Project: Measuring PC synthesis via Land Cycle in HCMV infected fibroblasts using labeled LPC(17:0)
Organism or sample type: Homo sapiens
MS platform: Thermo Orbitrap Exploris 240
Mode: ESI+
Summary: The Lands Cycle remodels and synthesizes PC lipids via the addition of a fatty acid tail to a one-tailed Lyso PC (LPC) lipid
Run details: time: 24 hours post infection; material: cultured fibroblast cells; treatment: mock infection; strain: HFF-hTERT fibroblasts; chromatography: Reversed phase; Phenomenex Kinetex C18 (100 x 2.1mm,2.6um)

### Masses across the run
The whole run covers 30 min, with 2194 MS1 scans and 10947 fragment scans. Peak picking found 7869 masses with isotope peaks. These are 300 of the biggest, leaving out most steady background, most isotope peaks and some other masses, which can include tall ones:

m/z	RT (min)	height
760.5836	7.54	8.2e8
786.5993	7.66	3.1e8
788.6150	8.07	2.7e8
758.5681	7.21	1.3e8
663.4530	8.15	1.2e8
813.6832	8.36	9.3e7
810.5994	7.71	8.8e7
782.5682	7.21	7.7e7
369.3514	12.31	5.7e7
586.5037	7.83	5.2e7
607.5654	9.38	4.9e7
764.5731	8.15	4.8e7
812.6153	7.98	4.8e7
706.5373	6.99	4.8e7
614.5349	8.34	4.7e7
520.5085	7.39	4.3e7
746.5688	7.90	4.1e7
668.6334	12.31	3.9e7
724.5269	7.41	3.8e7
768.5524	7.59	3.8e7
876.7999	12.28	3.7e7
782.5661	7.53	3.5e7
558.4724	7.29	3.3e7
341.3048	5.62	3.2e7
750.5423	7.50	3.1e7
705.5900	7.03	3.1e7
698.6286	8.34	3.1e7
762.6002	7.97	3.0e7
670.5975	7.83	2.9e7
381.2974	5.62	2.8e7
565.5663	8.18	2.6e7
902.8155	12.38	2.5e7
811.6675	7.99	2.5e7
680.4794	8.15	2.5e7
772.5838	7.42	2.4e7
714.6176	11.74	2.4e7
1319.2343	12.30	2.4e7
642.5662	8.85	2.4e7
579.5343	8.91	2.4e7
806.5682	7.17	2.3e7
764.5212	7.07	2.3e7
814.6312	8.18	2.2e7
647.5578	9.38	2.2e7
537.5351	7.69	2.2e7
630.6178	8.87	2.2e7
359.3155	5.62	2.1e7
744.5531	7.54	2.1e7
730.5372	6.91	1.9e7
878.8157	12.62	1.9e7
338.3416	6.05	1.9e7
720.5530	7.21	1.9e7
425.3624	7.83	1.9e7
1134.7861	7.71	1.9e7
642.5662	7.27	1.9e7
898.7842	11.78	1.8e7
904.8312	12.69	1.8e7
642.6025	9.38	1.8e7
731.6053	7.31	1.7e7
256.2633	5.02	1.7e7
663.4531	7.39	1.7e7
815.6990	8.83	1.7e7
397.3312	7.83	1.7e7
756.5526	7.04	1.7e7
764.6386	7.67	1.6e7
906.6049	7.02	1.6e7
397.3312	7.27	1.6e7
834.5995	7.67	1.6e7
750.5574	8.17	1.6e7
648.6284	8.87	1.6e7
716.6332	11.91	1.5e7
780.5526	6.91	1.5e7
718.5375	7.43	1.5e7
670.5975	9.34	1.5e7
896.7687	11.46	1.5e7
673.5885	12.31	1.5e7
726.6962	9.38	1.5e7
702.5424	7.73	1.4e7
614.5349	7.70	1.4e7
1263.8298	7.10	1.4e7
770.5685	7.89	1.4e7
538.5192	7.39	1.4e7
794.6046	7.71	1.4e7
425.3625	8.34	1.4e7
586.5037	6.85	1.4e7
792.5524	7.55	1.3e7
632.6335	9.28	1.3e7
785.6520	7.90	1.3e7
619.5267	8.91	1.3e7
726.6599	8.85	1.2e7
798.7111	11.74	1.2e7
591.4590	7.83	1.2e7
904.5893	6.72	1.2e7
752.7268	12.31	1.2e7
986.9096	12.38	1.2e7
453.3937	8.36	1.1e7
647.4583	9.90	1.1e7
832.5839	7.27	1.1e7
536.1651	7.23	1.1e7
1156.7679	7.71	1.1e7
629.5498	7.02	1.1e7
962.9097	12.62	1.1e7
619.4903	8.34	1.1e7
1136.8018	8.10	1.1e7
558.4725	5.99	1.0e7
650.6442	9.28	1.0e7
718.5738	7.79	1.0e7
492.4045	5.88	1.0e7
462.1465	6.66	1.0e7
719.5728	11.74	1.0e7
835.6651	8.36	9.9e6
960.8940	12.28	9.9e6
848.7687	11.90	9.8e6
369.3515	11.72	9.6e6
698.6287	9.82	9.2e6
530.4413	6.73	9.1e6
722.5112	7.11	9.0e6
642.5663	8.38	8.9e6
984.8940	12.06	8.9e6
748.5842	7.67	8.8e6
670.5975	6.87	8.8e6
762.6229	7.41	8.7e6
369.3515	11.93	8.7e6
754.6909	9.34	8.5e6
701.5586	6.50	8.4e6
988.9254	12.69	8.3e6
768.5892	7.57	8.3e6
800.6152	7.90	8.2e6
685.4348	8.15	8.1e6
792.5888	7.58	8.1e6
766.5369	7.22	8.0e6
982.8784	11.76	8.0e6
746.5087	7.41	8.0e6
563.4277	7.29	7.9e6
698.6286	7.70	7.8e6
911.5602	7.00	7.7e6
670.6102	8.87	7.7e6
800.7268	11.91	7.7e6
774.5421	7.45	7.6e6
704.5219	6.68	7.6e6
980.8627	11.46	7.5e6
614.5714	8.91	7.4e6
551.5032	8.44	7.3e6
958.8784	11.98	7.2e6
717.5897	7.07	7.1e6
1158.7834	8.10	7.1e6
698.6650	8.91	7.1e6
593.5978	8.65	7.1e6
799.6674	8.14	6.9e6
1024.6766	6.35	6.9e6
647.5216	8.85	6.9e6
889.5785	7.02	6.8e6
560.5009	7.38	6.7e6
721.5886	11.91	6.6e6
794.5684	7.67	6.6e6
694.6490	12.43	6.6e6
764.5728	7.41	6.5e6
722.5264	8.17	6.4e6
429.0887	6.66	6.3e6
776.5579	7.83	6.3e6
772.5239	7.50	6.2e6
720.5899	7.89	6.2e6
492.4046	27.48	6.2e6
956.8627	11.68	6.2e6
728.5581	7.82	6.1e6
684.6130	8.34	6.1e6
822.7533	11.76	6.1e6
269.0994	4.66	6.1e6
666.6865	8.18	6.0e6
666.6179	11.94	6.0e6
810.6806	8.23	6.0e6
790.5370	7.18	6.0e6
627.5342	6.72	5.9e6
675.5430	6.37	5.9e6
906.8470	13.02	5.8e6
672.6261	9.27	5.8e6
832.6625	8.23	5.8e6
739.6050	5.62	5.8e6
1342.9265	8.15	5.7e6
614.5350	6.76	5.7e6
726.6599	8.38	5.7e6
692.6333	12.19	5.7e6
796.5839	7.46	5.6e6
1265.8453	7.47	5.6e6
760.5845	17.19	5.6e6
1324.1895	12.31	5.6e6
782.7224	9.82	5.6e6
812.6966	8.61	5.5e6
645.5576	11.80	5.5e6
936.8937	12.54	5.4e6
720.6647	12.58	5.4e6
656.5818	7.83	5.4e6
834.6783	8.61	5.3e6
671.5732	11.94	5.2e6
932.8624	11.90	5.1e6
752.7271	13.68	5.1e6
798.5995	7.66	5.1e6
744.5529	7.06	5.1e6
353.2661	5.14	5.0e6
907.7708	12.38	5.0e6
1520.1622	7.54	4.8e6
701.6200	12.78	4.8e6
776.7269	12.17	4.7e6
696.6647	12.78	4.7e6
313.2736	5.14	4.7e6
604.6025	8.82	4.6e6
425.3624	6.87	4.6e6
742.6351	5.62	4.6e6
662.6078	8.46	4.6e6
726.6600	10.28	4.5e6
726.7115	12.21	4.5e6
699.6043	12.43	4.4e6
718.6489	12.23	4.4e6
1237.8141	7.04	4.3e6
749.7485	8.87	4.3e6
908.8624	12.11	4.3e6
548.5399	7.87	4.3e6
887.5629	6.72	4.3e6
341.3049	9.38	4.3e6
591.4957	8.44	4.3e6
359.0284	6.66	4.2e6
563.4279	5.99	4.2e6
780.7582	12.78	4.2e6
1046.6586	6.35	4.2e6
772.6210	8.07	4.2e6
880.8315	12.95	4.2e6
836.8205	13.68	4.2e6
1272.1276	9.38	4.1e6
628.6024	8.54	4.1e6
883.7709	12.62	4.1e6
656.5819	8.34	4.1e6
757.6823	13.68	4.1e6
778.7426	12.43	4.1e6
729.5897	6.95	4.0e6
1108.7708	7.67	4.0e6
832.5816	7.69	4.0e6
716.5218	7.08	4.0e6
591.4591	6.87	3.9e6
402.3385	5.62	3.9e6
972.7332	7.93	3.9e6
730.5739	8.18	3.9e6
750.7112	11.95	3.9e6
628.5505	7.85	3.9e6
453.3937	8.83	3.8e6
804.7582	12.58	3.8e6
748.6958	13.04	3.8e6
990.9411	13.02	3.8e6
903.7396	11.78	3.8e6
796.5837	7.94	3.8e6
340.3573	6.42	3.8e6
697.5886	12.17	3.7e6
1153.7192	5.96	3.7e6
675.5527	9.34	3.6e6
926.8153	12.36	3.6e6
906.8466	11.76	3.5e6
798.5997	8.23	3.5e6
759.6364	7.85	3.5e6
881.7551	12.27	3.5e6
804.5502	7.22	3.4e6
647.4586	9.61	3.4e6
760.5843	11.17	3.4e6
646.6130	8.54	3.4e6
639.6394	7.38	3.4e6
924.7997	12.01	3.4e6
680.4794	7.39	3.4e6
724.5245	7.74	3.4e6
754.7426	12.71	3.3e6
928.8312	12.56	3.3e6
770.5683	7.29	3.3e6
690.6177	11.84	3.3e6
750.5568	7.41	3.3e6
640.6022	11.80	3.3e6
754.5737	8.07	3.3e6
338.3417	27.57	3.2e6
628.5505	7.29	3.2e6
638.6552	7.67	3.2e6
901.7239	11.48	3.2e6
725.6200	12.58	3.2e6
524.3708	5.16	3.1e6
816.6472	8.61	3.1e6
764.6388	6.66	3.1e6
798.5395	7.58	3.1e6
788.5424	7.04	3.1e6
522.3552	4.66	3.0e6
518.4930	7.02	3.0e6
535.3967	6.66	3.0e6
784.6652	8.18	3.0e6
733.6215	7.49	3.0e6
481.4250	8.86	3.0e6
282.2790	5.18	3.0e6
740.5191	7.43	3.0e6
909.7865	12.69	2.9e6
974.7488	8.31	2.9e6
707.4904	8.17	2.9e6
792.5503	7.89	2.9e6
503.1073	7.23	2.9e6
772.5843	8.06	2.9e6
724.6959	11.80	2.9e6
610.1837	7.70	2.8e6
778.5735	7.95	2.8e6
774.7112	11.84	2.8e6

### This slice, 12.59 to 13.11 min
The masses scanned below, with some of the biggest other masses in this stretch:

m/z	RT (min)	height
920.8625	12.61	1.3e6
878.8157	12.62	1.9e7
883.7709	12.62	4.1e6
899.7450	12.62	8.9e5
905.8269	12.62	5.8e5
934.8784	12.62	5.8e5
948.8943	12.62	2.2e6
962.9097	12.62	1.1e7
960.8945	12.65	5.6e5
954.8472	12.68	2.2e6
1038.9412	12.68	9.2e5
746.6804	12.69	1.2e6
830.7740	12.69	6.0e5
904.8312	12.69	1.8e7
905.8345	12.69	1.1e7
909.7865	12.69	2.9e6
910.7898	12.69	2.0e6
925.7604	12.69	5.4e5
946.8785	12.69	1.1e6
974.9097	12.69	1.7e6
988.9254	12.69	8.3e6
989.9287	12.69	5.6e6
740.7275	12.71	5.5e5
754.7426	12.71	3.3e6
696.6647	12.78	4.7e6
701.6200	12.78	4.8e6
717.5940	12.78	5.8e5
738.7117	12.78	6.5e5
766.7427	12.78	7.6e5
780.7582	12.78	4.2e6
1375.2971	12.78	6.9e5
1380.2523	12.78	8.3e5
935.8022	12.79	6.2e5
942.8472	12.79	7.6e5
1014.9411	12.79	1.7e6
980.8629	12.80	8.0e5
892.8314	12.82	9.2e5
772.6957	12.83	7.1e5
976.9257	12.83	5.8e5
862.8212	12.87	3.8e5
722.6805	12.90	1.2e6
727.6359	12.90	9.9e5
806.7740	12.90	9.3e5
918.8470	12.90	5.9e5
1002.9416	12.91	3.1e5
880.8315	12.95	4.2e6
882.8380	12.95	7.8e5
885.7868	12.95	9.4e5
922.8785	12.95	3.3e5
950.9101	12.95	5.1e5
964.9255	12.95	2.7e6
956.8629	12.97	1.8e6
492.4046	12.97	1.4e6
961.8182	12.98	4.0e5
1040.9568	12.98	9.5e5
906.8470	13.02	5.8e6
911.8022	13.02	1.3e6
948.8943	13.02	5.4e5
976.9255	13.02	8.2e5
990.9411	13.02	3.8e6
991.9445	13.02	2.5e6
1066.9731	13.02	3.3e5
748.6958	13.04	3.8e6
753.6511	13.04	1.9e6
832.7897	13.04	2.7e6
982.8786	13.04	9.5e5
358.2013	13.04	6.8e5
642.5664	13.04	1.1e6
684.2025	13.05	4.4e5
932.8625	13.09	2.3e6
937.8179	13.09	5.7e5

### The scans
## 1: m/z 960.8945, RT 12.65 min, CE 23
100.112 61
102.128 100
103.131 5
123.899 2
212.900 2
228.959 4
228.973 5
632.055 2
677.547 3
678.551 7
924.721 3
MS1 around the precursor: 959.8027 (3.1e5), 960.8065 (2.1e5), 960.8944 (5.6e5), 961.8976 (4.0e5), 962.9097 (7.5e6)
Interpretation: Ion formula probably C61H118NO6+. Estimated probability 0.89. Class: Glycerolipids.

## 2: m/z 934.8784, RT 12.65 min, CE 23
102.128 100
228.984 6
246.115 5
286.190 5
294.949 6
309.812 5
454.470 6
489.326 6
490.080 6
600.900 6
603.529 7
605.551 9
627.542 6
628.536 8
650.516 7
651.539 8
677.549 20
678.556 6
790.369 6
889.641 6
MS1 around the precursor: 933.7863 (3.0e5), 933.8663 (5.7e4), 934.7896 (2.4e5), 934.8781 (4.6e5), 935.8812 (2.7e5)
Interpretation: Ion formula probably C59H116NO6+. Estimated probability 0.84. Class: Glycerolipids.
Peak assignments: 605.551 = C39H73O4+

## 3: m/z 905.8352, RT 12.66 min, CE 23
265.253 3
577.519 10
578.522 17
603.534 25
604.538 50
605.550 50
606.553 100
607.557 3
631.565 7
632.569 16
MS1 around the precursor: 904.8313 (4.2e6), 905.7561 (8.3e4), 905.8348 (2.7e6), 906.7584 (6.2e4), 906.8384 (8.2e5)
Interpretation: The ion is C57H110NO6+. What was isolated is the M+1 isotope of that ion.

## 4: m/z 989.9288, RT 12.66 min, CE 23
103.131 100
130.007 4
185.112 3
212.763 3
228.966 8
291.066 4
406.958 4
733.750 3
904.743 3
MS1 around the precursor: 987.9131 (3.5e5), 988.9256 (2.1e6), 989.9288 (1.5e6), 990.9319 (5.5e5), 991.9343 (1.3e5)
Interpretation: Ion formula probably C63H122NO6+. What was isolated is the M+1 isotope of that ion.

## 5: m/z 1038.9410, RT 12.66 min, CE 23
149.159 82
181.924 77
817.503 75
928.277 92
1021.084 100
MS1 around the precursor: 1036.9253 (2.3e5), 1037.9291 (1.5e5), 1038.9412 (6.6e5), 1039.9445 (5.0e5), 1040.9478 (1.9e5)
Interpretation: Ion formula probably C67H124NO6+. Some main peaks are unassigned, so the spectrum may be mixed.

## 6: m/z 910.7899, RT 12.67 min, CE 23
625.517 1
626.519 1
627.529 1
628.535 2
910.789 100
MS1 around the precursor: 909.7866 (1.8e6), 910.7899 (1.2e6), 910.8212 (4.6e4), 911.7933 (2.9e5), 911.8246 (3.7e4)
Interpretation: Ion formula probably C57H106NaO6+. What was isolated is the M+1 isotope of that ion.

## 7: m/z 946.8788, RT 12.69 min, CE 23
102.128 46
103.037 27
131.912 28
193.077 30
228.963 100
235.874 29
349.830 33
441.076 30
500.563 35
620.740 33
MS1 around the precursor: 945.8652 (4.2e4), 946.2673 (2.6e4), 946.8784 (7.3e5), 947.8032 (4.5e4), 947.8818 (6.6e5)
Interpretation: Ion formula probably C60H116NO6+. Some main peaks are unassigned, so the spectrum may be mixed.

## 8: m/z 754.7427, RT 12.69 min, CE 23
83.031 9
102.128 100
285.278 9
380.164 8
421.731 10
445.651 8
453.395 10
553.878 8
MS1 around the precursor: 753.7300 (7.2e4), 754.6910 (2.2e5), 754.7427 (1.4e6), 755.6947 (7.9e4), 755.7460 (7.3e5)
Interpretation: Ion formula probably C51H96NO2+. Estimated probability 0.75.
Peak assignments: 285.278 = C18H37O2+

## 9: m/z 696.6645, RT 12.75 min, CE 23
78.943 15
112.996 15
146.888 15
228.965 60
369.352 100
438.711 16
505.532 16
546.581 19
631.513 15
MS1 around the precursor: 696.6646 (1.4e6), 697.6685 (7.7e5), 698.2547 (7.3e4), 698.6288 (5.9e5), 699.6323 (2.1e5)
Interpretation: CE 20:1, C47H82O2, [M+NH4]+; cholesteryl ester by its class-specific fragments.
Peak assignments: 369.352 = C27H45+

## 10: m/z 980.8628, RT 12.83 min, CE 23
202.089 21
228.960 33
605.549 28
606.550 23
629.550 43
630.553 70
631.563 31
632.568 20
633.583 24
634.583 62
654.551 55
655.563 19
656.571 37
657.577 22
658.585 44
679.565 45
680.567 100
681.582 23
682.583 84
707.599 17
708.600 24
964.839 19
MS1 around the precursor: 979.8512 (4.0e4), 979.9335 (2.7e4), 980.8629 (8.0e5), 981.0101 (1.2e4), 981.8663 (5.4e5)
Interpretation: triacylglycerol; TG 60:6; C63H110O6; [M+NH4]+.
Peak assignments: 605.549 = C39H73O4+; 629.550 = C41H73O4+; 633.583 = C41H77O4+; 679.565 = C45H75O4+; 681.582 = C45H77O4+; 707.599 = C47H79O4+

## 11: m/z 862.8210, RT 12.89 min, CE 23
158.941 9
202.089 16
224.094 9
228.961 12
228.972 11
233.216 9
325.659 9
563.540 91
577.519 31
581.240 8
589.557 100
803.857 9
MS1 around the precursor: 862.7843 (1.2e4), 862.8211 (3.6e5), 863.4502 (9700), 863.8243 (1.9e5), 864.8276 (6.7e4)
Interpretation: C55H108NO5+; most likely C55H104O5 as [M+NH4]+. No structure assigned. Estimated probability 0.95. Class: Glycerolipids.
Peak assignments: 563.540 = C37H71O3+; 577.519 = C37H69O4+; 589.557 = C39H73O3+

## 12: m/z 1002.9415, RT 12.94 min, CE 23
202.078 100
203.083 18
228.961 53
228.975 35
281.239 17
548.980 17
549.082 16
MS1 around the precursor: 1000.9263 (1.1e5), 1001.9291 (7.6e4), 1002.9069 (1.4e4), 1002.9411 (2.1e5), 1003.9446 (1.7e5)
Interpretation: Ion formula probably C64H124NO6+. Some main peaks are unassigned, so the spectrum may be mixed.

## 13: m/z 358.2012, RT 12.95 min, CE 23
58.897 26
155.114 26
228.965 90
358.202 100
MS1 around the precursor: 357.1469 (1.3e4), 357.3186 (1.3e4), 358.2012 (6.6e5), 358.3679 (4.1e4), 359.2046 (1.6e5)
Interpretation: The ion is C21H28NO4+. A better scan would help confirm this.

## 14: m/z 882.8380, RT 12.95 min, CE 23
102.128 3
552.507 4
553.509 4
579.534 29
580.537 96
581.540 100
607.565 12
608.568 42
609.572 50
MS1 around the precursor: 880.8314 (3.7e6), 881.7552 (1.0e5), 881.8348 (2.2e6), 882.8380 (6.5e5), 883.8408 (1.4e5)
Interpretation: Ion formula probably C55H110NO6+. What was isolated is the M+2 isotope of that ion.

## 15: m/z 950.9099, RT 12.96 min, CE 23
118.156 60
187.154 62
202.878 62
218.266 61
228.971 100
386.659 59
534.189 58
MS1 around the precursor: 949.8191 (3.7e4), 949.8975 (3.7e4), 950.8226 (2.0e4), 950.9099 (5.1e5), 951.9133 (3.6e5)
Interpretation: Ion formula probably C60H120NO6+.

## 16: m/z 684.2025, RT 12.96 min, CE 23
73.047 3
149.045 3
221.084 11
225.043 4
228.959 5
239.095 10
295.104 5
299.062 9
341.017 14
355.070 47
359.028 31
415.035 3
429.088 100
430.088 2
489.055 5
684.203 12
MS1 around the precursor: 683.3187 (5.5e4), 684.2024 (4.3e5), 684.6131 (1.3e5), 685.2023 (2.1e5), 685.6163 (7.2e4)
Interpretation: Likely siloxane background ion. Estimated probability 0.95.

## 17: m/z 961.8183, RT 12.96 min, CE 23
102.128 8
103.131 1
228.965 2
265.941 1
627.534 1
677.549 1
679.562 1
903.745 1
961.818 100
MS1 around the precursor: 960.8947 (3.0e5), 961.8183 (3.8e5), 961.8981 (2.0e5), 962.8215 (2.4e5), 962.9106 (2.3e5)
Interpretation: The ion is C61H110NaO6+.

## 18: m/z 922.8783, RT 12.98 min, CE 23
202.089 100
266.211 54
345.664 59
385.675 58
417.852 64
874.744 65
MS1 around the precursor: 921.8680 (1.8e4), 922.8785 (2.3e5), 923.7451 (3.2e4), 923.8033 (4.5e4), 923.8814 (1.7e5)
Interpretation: Ion formula probably C58H116NO6+. Some main peaks are unassigned, so the spectrum may be mixed.

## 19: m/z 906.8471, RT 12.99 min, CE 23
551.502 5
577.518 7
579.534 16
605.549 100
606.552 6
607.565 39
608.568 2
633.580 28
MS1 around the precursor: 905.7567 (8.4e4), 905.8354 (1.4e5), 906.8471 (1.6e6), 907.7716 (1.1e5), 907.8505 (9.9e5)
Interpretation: [M+NH4]+ of TG 54:1, C57H108O6 (rule-based lipid annotation).
Peak assignments: 551.502 = C35H67O4+; 577.518 = C37H69O4+; 579.534 = C37H71O4+; 605.549 = C39H73O4+; 607.565 = C39H75O4+; 633.580 = C41H77O4+

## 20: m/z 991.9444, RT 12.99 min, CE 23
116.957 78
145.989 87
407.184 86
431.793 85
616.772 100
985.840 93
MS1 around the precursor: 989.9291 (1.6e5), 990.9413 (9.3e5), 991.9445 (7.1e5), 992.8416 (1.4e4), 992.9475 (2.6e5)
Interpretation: Ion formula probably C63H124NO6+. What was isolated is the M+1 isotope of that ion.

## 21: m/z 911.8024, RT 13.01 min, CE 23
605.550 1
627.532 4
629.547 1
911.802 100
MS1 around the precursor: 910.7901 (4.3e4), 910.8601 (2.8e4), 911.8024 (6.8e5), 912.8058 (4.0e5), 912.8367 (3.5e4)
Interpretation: Appears at about the same time as scan 19, and together they fit one molecule, C57H108O6, as [M+NH4]+ there and [M+Na]+ here. The ion is then C57H108NaO6+.
Peak assignments: 605.550 = C39H73O4+; 627.532 = C39H72NaO4+; 629.547 = C39H74NaO4+; 911.802 = C57H108NaO6+ (precursor)

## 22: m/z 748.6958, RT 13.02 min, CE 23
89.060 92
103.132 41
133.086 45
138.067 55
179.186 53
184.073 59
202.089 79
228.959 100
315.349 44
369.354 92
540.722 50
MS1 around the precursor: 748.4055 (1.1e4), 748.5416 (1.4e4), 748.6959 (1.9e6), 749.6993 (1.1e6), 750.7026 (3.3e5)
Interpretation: CE 24:3, C51H86O2, [M+NH4]+; cholesteryl ester by its class-specific fragments.
Peak assignments: 138.067 = C8H10O2+•

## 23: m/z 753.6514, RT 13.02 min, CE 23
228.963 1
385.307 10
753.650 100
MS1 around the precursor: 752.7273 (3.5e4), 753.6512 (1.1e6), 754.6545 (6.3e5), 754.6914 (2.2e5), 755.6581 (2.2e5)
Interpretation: Comes out with scan 22, and together they fit one molecule, C51H86O2, as [M+NH4]+ there and [M+Na]+ here. Tentatively the lipid CE 24:3 (C51H86O2, [M+Na]+). This ion alone may not settle the call. Estimated probability 0.69.
Peak assignments: 385.307 = C24H42NaO2+; 753.650 = C51H86NaO2+ (precursor)

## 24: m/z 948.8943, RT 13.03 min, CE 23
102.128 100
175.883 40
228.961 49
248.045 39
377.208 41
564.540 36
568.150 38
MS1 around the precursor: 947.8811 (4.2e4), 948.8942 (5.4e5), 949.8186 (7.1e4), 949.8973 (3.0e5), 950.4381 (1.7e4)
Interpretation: Ion formula probably C60H118NO6+.

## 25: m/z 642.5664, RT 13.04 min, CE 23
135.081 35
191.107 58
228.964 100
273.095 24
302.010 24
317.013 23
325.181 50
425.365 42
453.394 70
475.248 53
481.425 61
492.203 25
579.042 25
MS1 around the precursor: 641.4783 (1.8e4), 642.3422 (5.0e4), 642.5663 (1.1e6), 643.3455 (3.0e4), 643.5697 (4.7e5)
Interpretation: The ion is C38H76NO6+. A better scan would help confirm this.

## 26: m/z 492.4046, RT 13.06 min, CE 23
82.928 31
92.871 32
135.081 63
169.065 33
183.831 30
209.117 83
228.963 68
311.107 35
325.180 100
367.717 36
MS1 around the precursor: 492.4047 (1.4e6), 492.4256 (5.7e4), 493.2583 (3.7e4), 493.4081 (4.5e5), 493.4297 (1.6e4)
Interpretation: Ion formula probably C30H54NO4+. A better scan would help confirm this. Some main peaks are unassigned, so the spectrum may be mixed.

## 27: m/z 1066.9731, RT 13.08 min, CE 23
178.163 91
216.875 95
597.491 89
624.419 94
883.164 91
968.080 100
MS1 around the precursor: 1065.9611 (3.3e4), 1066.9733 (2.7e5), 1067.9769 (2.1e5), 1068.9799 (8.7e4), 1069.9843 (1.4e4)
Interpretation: Ion formula probably C69H128NO6+. Some main peaks are unassigned, so the spectrum may be mixed.

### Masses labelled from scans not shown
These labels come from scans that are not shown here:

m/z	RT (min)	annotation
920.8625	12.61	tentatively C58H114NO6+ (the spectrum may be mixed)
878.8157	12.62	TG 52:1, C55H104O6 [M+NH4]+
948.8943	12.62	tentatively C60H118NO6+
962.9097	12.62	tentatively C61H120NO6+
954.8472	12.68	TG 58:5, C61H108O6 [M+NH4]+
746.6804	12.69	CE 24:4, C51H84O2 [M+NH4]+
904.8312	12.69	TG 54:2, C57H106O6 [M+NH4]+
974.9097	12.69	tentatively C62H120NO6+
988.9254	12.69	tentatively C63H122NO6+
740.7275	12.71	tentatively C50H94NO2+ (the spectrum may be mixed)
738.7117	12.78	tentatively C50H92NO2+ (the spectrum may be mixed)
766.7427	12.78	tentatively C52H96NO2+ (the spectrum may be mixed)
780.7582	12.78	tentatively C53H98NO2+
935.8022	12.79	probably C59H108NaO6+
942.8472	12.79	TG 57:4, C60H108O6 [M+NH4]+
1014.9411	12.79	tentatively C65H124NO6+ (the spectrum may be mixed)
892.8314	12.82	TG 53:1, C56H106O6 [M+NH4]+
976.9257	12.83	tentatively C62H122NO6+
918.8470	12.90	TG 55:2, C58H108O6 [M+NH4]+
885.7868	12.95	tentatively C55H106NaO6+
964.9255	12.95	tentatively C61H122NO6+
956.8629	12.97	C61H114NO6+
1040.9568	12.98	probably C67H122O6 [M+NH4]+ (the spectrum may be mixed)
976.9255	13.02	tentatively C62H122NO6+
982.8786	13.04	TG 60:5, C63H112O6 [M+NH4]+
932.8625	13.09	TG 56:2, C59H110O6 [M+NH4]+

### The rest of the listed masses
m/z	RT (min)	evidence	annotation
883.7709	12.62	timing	probably [M+Na]+ of the molecule that gives 878.8157 (TG 52:1)
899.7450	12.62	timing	probably [M+K]+ of the molecule that gives 878.8157 (TG 52:1)
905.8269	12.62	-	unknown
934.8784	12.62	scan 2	tentatively C59H116NO6+
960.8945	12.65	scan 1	tentatively C61H118NO6+
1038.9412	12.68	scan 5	tentatively C67H124NO6+ (the spectrum may be mixed)
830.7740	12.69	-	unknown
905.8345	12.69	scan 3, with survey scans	probably an isotope peak of 904.8312
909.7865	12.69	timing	probably [M+Na]+ of the molecule that gives 904.8312 (TG 54:2)
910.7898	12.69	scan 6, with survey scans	probably an isotope peak of 909.7865
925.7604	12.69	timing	probably [M+K]+ of the molecule that gives 904.8312 (TG 54:2)
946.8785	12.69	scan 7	tentatively C60H116NO6+ (the spectrum may be mixed)
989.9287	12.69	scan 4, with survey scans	probably an isotope peak of 988.9254
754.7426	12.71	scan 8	tentatively C51H96NO2+
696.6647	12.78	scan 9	CE 20:1, C47H82O2 [M+NH4]+
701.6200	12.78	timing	probably [M+Na]+ of the molecule that gives 696.6647 (CE 20:1)
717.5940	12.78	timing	probably [M+K]+ of the molecule that gives 696.6647 (CE 20:1)
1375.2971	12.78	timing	probably [2M+NH4]+ of the molecule that gives 696.6647 (CE 20:1)
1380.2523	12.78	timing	probably [2M+Na]+ of the molecule that gives 696.6647 (CE 20:1)
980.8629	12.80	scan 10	TG 60:6, C63H110O6 [M+NH4]+
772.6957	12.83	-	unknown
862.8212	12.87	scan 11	probably C55H104O5 [M+NH4]+
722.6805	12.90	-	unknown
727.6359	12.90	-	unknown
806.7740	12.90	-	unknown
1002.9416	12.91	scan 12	tentatively C64H124NO6+ (the spectrum may be mixed)
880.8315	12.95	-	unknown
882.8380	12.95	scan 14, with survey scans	probably an isotope peak of 880.8315
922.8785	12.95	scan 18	tentatively C58H116NO6+ (the spectrum may be mixed)
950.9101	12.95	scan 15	tentatively C60H120NO6+
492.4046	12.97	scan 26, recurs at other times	tentatively C30H54NO4+ (the spectrum may be mixed) (perhaps background, or a peak's tail)
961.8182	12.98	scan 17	probably C61H110NaO6+
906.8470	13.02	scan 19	TG 54:1, C57H108O6 [M+NH4]+
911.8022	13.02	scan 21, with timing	probably [M+Na]+ of the molecule that gives 906.8470 (TG 54:1)
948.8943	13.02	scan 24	tentatively C60H118NO6+
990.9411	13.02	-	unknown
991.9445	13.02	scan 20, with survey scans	probably an isotope peak of 990.9411
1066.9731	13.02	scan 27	tentatively C69H128NO6+ (the spectrum may be mixed)
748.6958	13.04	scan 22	CE 24:3, C51H86O2 [M+NH4]+
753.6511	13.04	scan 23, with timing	probably [M+Na]+ of the molecule that gives 748.6958 (CE 24:3)
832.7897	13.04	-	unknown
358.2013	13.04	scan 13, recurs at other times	probably C21H28NO4+ (perhaps background, or a peak's tail)
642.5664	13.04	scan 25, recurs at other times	probably C38H76NO6+ (perhaps background, or a peak's tail)
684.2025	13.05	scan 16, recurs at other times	probably a siloxane background ion (perhaps background, or a peak's tail)
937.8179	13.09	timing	probably [M+Na]+ of the molecule that gives 932.8625 (TG 56:2)

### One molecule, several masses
- At 12.62 min, 3 masses probably come from one molecule, TG 52:1 (C55H104O6): 878.8157 [M+NH4]+, 883.7709 [M+Na]+ and 899.7450 [M+K]+.
- At 12.69 min, 3 masses probably come from one molecule, TG 54:2 (C57H106O6): 904.8312 [M+NH4]+, 909.7865 [M+Na]+ and 925.7604 [M+K]+.
- At 12.78 min, 5 masses probably come from one molecule, CE 20:1 (C47H82O2): 696.6647 [M+NH4]+, 701.6200 [M+Na]+, 717.5940 [M+K]+, 1380.2523 [2M+Na]+ and 1375.2971 [2M+NH4]+.
- At 13.02 min, 2 masses probably come from one molecule, TG 54:1 (C57H108O6): 906.8470 [M+NH4]+ and 911.8022 [M+Na]+.
- At 13.04 min, 2 masses probably come from one molecule, CE 24:3 (C51H86O2): 748.6958 [M+NH4]+ and 753.6511 [M+Na]+.
- At 13.09 min, 2 masses probably come from one molecule, TG 56:2 (C59H110O6): 932.8625 [M+NH4]+ and 937.8179 [M+Na]+.